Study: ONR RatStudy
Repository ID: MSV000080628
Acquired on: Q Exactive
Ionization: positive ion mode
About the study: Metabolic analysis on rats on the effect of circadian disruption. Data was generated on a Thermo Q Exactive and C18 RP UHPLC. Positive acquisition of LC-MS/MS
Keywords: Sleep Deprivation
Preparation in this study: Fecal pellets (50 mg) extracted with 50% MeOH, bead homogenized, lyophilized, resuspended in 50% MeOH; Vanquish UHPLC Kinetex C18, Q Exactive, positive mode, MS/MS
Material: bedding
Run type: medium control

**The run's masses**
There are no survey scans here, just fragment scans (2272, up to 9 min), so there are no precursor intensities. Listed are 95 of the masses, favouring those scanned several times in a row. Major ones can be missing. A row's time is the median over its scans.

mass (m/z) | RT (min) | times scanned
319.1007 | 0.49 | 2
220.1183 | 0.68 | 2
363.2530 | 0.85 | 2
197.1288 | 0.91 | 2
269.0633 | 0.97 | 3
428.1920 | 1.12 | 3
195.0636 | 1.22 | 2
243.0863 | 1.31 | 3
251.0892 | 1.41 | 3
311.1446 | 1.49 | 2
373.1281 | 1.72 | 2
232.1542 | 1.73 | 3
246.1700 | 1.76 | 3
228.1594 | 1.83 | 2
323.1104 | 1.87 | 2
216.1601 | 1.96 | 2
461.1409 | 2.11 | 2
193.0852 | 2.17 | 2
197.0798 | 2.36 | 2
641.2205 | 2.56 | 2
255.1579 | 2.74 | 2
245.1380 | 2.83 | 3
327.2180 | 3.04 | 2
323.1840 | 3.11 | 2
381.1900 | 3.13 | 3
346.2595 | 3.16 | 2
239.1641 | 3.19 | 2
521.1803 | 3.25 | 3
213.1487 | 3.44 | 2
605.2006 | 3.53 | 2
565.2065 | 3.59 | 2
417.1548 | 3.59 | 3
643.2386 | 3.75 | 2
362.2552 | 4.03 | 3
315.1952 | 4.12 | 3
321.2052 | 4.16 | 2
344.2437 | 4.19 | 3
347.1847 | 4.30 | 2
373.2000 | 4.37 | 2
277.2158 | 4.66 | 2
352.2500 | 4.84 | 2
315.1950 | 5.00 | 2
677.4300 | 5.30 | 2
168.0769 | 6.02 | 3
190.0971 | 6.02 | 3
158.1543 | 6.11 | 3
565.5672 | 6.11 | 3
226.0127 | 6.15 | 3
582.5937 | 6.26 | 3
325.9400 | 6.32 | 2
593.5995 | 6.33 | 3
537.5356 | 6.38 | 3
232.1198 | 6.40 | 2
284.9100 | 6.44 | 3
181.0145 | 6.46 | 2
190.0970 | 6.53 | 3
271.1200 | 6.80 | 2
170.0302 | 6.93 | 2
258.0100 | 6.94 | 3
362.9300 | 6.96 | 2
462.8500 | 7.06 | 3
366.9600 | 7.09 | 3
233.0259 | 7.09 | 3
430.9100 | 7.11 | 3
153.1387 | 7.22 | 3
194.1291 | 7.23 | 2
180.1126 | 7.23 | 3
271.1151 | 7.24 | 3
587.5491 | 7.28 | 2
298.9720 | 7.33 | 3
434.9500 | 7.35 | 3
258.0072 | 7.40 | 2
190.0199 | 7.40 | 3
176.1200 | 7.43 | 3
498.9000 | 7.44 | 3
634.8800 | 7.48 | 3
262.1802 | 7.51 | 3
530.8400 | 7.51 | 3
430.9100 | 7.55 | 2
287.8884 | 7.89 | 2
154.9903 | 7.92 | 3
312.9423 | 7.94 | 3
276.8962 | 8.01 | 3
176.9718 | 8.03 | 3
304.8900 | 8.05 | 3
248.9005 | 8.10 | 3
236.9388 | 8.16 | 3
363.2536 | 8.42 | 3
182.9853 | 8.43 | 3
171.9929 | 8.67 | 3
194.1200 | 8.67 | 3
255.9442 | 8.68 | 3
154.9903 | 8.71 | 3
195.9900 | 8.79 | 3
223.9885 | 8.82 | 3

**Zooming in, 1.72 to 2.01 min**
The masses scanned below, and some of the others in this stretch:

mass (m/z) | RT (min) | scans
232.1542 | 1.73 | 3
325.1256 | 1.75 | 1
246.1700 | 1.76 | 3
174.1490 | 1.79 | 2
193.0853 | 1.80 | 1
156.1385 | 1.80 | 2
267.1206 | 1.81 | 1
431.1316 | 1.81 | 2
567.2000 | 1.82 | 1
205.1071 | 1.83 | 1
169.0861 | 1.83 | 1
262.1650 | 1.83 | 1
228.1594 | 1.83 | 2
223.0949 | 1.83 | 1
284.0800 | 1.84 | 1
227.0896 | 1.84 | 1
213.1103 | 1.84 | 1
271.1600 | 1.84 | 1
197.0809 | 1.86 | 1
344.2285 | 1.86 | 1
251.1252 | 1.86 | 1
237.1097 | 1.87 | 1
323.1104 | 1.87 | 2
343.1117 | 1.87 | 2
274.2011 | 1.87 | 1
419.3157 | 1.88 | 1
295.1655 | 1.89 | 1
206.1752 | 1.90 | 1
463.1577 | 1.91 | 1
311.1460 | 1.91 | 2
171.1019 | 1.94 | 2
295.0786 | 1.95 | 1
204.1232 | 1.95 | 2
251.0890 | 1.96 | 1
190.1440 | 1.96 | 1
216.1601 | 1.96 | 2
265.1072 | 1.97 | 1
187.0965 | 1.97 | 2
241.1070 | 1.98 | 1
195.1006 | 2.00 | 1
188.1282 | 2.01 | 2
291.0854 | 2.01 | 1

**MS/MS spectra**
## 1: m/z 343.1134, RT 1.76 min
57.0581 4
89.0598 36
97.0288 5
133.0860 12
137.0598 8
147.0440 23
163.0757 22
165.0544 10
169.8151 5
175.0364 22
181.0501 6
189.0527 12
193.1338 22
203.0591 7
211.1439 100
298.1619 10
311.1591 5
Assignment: By mass alone: 89.0598 C4H9O2+. Candidate ion formulas, none certain: C14H19N2O8+, score 0.45. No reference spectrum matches.

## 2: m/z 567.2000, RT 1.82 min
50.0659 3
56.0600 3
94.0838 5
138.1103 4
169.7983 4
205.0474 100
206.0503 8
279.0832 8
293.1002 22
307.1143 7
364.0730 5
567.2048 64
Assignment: C25H36NaO13+; most likely C25H36O13 as [M+Na]+. No structure assigned. (p = 0.95).
Peaks:
  567.2048 precursor
  307.1143 C14H20NaO6+
  293.1002 C13H18NaO6+
  279.0832 C12H16NaO6+
  205.0474 C9H10NaO4+

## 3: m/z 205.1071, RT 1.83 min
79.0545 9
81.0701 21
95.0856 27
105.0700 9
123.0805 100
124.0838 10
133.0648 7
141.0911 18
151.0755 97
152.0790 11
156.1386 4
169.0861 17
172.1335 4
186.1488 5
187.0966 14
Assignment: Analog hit: Hydroxysebacic acid | O=C(O)CCCCCCC(O)CC(=O)O | [M+H]+ | delta -14.0157 | -CH2. (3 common, 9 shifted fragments) Ion C9H17O5+, neutral C9H16O5. The link is tentative.
Peaks:
  187.0966 C9H15O4+ (loss of H2O)
  169.0861 C9H13O3+ (loss of 2 H2O)
  151.0755 C9H11O2+ (loss of 3 H2O)
  141.0911 C8H13O2+ (loss of CH2O2 + H2O)
  133.0648 C9H9O+
  123.0805 C8H11O+
  105.0700 C8H9+
  95.0856 C7H11+ (loss of C2H6O5)
  81.0701 C6H9+ (loss of C3H8O5)
  79.0545 C6H7+

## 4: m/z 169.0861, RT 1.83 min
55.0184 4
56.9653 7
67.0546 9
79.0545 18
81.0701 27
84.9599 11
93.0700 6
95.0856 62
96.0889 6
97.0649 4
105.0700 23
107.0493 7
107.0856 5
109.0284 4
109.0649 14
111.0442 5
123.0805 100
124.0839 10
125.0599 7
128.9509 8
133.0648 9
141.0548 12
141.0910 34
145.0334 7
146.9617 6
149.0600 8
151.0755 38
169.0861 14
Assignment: Elutes with scan 3, and the two masses fit one molecule, C9H16O5, as [M+H]+ there and [M+H-2H2O]+ here. The ion is then C9H13O3+.
Peaks:
  169.0861 precursor
  151.0755 C9H11O2+ (loss of H2O)
  141.0910 C8H13O2+ (loss of CO)
  133.0648 C9H9O+ (loss of 2 H2O)
  125.0599 C7H9O2+ (loss of C2H4O)
  123.0805 C8H11O+ (loss of CH2O2)
  111.0442 C6H7O2+ (loss of C3H6O)
  109.0649 C7H9O+ (loss of C2H4O2)
  109.0284 C6H5O2+ (loss of C3H8O)
  107.0856 C8H11+ (loss of CH2O3)
  107.0493 C7H7O+ (loss of C2H6O2)
  105.0700 C8H9+ (loss of CH2O2 + H2O)
  97.0649 C6H9O+ (loss of C3H4O2)
  95.0856 C7H11+ (loss of C2H2O3)
  93.0700 C7H9+ (loss of C2H4O3)
  81.0701 C6H9+ (loss of C3H4O3)
  79.0545 C6H7+ (loss of C3H6O3)
  67.0546 C5H7+ (loss of C4H6O3)
  55.0184 C3H3O+ (loss of C6H10O2)

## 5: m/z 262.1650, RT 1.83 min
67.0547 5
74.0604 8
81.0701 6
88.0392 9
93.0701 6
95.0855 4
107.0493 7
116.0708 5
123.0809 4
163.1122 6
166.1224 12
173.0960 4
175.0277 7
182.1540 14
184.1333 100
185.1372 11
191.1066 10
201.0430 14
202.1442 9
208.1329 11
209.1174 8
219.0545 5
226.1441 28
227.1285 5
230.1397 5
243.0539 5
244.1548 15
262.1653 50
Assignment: C12H24NO5+; most likely C12H23NO5 as [M+H]+. No structure assigned. (p = 0.95).
Peaks:
  262.1653 precursor
  244.1548 C12H22NO4+ (loss of H2O)
  230.1397 C11H20NO4+ (loss of CH4O)
  227.1285 C12H19O4+ (loss of H2O + NH3)
  226.1441 C12H20NO3+ (loss of 2 H2O)
  209.1174 C12H17O3+ (loss of 2 H2O + NH3)
  208.1329 C12H18NO2+ (loss of 3 H2O)
  202.1442 C10H20NO3+ (loss of C2H4O2)
  191.1066 C12H15O2+
  184.1333 C10H18NO2+ (loss of C2H6O3)
  182.1540 C11H20NO+ (loss of CH4O4)
  173.0960 C12H13O+
  166.1224 C10H16NO+
  163.1122 C11H15O+
  123.0809 C8H11O+
  116.0708 C5H10NO2+ (loss of C7H14O3)
  107.0493 C7H7O+
  95.0855 C7H11+ (loss of C5H13NO5)
  93.0701 C7H9+
  88.0392 C3H6NO2+ (loss of C9H18O3)
  81.0701 C6H9+ (loss of C6H15NO5)
  74.0604 C3H8NO+ (loss of C9H16O4)
  67.0547 C5H7+ (loss of C7H17NO5)

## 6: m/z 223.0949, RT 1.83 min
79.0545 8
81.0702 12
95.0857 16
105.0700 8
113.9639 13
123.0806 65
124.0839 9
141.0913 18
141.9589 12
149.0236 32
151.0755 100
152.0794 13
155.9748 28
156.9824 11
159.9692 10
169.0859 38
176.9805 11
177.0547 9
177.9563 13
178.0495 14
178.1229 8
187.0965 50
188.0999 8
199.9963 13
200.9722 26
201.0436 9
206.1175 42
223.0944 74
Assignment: Candidate ion formulas, none certain: C12H15O4+, score 0.64. Top candidate: [M+H]+ of C12H14O4. Under C12H15O4+: peaks explained: 177.0547 C10H9O3+, 169.0859 C9H13O3+, 151.0755 C9H11O2+, 149.0236 C8H5O3+, 141.0913 C8H13O2+, 123.0806 C8H11O+, 105.0700 C8H9+, 95.0857 C7H11+, 81.0702 C6H9+, 79.0545 C6H7+. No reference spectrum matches.

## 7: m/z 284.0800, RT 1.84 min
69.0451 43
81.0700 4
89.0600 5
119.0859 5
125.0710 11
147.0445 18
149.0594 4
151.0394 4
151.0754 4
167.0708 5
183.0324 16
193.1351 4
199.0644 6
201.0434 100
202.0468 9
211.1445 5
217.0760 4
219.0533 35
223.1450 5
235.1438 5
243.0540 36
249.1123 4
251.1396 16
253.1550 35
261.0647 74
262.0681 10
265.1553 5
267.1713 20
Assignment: By mass alone: 89.0600 C4H9O2+, 69.0451 C3H5N2+. Formula: undetermined. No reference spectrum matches.

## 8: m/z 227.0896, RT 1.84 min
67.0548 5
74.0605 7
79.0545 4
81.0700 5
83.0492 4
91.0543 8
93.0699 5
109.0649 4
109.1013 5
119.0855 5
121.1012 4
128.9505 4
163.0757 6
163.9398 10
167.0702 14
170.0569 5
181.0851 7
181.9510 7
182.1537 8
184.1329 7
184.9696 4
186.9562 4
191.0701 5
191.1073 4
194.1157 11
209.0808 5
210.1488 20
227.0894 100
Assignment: Elutes with scan 3, and the two masses fit one molecule, C9H16O5, as [M+H]+ there and [M+Na]+ here. Without that clue: Mass differences fit CH2O2 to 181.0851. By mass alone: 121.1012 C9H13+, 119.0855 C9H11+, 109.1013 C8H13+, 93.0699 C7H9+, 91.0543 C7H7+, 81.0700 C6H9+, 74.0605 C3H8NO+, 67.0548 C5H7+. Formula: undetermined. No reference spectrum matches.

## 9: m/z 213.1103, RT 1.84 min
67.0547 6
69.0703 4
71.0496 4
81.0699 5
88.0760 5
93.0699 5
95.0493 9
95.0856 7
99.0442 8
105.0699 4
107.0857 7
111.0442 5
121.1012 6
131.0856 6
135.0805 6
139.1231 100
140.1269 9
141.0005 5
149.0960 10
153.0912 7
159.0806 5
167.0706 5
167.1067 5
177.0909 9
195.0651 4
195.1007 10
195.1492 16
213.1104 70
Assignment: By mass alone: 139.1231 C8H15N2+, 121.1012 C9H13+, 107.0857 C8H11+, 95.0856 C7H11+, 88.0760 C4H10NO+. Formula: undetermined. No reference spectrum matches.

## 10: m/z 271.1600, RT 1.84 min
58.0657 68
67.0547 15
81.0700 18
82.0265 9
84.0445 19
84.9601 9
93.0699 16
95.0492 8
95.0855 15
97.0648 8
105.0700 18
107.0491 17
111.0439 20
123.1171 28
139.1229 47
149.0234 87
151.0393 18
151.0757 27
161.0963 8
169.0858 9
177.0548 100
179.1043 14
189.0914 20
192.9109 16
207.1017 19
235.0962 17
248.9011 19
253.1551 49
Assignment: By mass alone: 139.1229 C8H15N2+, 84.0445 C4H6NO+, 67.0547 C5H7+, 58.0657 C3H8N+. Formula: undetermined. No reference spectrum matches.

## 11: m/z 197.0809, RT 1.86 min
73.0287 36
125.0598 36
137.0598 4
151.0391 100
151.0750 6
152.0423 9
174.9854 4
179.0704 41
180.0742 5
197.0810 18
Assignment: Ion formula C10H13O4+; adduct and structure open. (p = 1.00). Class: Organooxygen compounds.
Peaks:
  197.0810 precursor
  179.0704 C10H11O3+ (loss of H2O)
  151.0750 C9H11O2+ (loss of CH2O2)
  151.0391 C8H7O3+ (loss of C2H6O)
  137.0598 C8H9O2+ (loss of C2H4O2)
  125.0598 C7H9O2+ (loss of C3H4O2)
  73.0287 C3H5O2+ (loss of C7H8O2)

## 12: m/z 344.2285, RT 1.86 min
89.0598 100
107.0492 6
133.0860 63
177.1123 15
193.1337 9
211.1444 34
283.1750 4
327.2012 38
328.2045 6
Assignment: Tentatively heptaethylene glycol, OCCOCCOCCOCCOCCOCCOCCO (C14H30O8, [M+NH4]+). (p = 0.68).
Chance of each structure for C14H30O8 [M+NH4]+:
  heptaethylene glycol, OCCOCCOCCOCCOCCOCCOCCO: 68%
  not listed: 32%
Peaks:
  327.2012 C14H31O8+ (loss of NH3)
  283.1750 C12H27O7+ (loss of C2H7NO)
  177.1123 C8H17O4+
  133.0860 C6H13O3+
  107.0492 C7H7O+
  89.0598 C4H9O2+

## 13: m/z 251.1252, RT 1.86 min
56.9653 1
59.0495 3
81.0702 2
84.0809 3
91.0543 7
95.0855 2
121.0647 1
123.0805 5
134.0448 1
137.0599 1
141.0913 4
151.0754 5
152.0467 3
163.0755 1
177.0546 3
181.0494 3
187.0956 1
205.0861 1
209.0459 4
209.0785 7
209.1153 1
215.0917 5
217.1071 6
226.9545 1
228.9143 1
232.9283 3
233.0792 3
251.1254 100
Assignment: Mass differences fit C2H2O to 209.1153, C3H6 to 209.0785. By mass alone: 95.0855 C7H11+, 84.0809 C5H10N+, 81.0702 C6H9+, 59.0495 C3H7O+. Formula: undetermined. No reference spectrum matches.

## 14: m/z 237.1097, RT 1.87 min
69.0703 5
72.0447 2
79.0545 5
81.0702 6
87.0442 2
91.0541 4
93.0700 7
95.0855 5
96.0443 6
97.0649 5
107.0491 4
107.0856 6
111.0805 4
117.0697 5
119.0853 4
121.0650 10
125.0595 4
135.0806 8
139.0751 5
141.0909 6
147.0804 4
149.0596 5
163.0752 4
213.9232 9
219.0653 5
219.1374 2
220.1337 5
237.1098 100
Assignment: Best ion formula, uncertain: C11H18NaO4+. Another ion of the same compound would help confirm this. (p = 0.59).
Peaks:
  237.1098 precursor
  163.0752 C10H11O2+
  149.0596 C9H9O2+
  147.0804 C10H11O+
  141.0909 C8H13O2+ (loss of C3H5NaO2)
  139.0751 C8H11O2+ (loss of C3H7NaO2)
  135.0806 C9H11O+
  125.0595 C7H9O2+ (loss of C4H9NaO2)
  121.0650 C8H9O+
  119.0853 C9H11+
  117.0697 C9H9+
  111.0805 C7H11O+ (loss of C4H7NaO3)
  107.0856 C8H11+ (loss of C3H7NaO4)
  107.0491 C7H7O+
  97.0649 C6H9O+ (loss of C5H9NaO3)
  95.0855 C7H11+ (loss of C4H7NaO4)
  93.0700 C7H9+ (loss of C4H9NaO4)
  91.0541 C7H7+
  87.0442 C4H7O2+ (loss of C7H11NaO2)
  81.0702 C6H9+ (loss of C5H9NaO4)
  79.0545 C6H7+ (loss of C5H11NaO4)
  69.0703 C5H9+ (loss of C6H9NaO4)

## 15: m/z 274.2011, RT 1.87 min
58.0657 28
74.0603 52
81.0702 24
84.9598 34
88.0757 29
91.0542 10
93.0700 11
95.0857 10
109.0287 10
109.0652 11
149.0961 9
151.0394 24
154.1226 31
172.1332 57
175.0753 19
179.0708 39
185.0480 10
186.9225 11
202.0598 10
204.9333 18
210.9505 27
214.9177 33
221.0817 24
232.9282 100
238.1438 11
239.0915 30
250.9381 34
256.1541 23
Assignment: Best ion formula, uncertain: C14H28NO4+.

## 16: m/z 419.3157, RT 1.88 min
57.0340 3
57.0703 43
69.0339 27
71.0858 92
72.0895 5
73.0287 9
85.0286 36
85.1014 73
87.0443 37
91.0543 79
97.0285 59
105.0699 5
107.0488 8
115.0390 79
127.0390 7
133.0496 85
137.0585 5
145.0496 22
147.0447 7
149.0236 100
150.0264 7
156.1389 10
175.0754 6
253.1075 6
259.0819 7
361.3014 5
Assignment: C26H43O4+; most likely C26H42O4 as [M+H]+. No structure assigned. (p = 0.85).
Chance of each structure for C26H42O4 [M+H]+:
  Diisononyl phthalate, CC(C)CCCCCCOC(=O)c1ccccc1C(=O)OCCCCCCC(C)C: 14%
  not listed: 86%
Peaks:
  175.0754 C11H11O2+
  149.0236 C8H5O3+
  147.0447 C9H7O2+
  145.0496 C6H9O4+
  133.0496 C5H9O4+
  127.0390 C6H7O3+
  115.0390 C5H7O3+
  107.0488 C7H7O+
  105.0699 C8H9+
  97.0285 C5H5O2+
  91.0543 C7H7+
  87.0443 C4H7O2+
  85.1014 C6H13+
  85.0286 C4H5O2+
  73.0287 C3H5O2+
  71.0858 C5H11+
  69.0339 C4H5O+
  57.0703 C4H9+

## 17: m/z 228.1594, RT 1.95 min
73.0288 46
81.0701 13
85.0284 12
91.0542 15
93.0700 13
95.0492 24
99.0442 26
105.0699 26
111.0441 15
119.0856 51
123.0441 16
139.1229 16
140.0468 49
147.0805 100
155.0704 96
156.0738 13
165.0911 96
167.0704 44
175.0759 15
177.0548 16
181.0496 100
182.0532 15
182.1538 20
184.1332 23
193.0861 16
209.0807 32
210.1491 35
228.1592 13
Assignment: Best ion formula, uncertain: C12H22NO3+. (p = 0.67).
Peaks:
  228.1592 precursor
  210.1491 C12H20NO2+ (loss of H2O)
  184.1332 C10H18NO2+ (loss of C2H4O)
  182.1538 C11H20NO+ (loss of CH2O2)
  165.0911 C10H13O2+
  155.0704 C8H11O3+ (loss of C4H11N)
  147.0805 C10H11O+
  140.0468 C7H8O3+•
  123.0441 C7H7O2+
  119.0856 C9H11+
  111.0441 C6H7O2+ (loss of C6H15NO)
  105.0699 C8H9+
  99.0442 C5H7O2+ (loss of C7H15NO)
  95.0492 C6H7O+ (loss of C6H15NO2)
  93.0700 C7H9+ (loss of C5H13NO3)
  91.0542 C7H7+
  85.0284 C4H5O2+ (loss of C8H17NO)
  81.0701 C6H9+ (loss of C6H13NO3)
  73.0288 C3H5O2+ (loss of C9H17NO)

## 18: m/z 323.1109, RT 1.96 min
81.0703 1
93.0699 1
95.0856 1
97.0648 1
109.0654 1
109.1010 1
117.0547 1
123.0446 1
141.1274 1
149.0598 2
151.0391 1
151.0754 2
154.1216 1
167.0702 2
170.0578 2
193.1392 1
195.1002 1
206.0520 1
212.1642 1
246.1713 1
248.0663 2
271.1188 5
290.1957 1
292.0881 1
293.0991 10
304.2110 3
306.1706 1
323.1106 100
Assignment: By mass alone: 123.0446 C7H7O2+, 117.0547 C5H9O3+, 109.1010 C8H13+, 109.0654 C7H9O+, 95.0856 C7H11+, 93.0699 C7H9+, 81.0703 C6H9+. Formula: undetermined. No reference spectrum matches.

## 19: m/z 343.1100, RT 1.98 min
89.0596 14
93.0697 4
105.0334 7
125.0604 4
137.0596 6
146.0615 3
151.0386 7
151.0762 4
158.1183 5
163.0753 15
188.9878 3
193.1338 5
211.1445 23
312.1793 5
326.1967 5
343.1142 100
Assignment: By mass alone: 158.1183 C8H16NO2+, 151.0762 C9H11O2+, 125.0604 C7H9O2+, 93.0697 C7H9+, 89.0596 C4H9O2+. Candidate ion formulas, none certain: C12H20N2NaO8+, score 0.17. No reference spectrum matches.

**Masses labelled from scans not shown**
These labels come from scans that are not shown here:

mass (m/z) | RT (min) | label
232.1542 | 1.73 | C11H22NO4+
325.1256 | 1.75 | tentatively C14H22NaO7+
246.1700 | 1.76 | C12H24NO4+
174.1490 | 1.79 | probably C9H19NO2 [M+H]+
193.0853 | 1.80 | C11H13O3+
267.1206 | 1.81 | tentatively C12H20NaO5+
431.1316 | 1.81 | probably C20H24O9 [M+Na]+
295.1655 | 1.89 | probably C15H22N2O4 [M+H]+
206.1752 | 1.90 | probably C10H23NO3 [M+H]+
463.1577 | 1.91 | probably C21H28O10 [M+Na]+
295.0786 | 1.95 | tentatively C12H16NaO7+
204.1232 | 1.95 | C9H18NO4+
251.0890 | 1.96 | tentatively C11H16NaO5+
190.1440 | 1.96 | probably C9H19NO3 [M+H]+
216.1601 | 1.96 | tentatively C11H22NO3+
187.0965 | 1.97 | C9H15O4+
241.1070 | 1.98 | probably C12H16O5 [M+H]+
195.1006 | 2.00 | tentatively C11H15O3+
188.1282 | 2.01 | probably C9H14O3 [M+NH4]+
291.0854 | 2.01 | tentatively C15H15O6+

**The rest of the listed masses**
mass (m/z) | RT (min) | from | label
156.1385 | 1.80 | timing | probably [M+H-H2O]+ of the molecule that gives 174.1490 (C9H19NO2)
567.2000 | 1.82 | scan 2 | probably C25H36O13 [M+Na]+
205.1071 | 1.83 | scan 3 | probably C9H16O5 [M+H]+
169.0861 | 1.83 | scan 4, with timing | probably [M+H-2H2O]+ of the molecule that gives 205.1071 (C9H16O5)
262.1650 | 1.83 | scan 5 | probably C12H23NO5 [M+H]+
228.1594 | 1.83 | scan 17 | tentatively C12H22NO3+
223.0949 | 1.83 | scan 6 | not assigned
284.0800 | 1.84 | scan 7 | not assigned
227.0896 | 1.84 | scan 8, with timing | probably [M+Na]+ of the molecule that gives 205.1071 (C9H16O5)
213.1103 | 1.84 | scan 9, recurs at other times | not assigned (perhaps background, or a peak's tail)
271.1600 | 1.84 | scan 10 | not assigned
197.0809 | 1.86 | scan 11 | C10H13O4+
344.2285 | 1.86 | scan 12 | tentatively heptaethylene glycol, C14H30O8 [M+NH4]+, usually a lab contaminant
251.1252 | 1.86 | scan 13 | not assigned
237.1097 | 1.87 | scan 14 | tentatively C11H18NaO4+
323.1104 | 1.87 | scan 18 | not assigned
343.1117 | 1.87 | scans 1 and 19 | not assigned
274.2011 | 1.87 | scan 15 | tentatively C14H28NO4+
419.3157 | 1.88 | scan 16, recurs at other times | probably C26H42O4 [M+H]+ (perhaps background, or a peak's tail)
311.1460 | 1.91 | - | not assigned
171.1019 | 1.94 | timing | probably [M+H]+ of the molecule that gives 188.1282 (C9H14O3)
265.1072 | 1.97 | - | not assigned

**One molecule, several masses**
- At 1.79 min, 2 masses probably come from one molecule, C9H19NO2: 174.1490 [M+H]+ and 156.1385 [M+H-H2O]+.
- At 1.83 min, 3 masses probably come from one molecule, C9H16O5: 205.1071 [M+H]+, 227.0896 [M+Na]+ and 169.0861 [M+H-2H2O]+.
- At 2.01 min, 2 masses probably come from one molecule, C9H14O3: 188.1282 [M+NH4]+ and 171.1019 [M+H]+.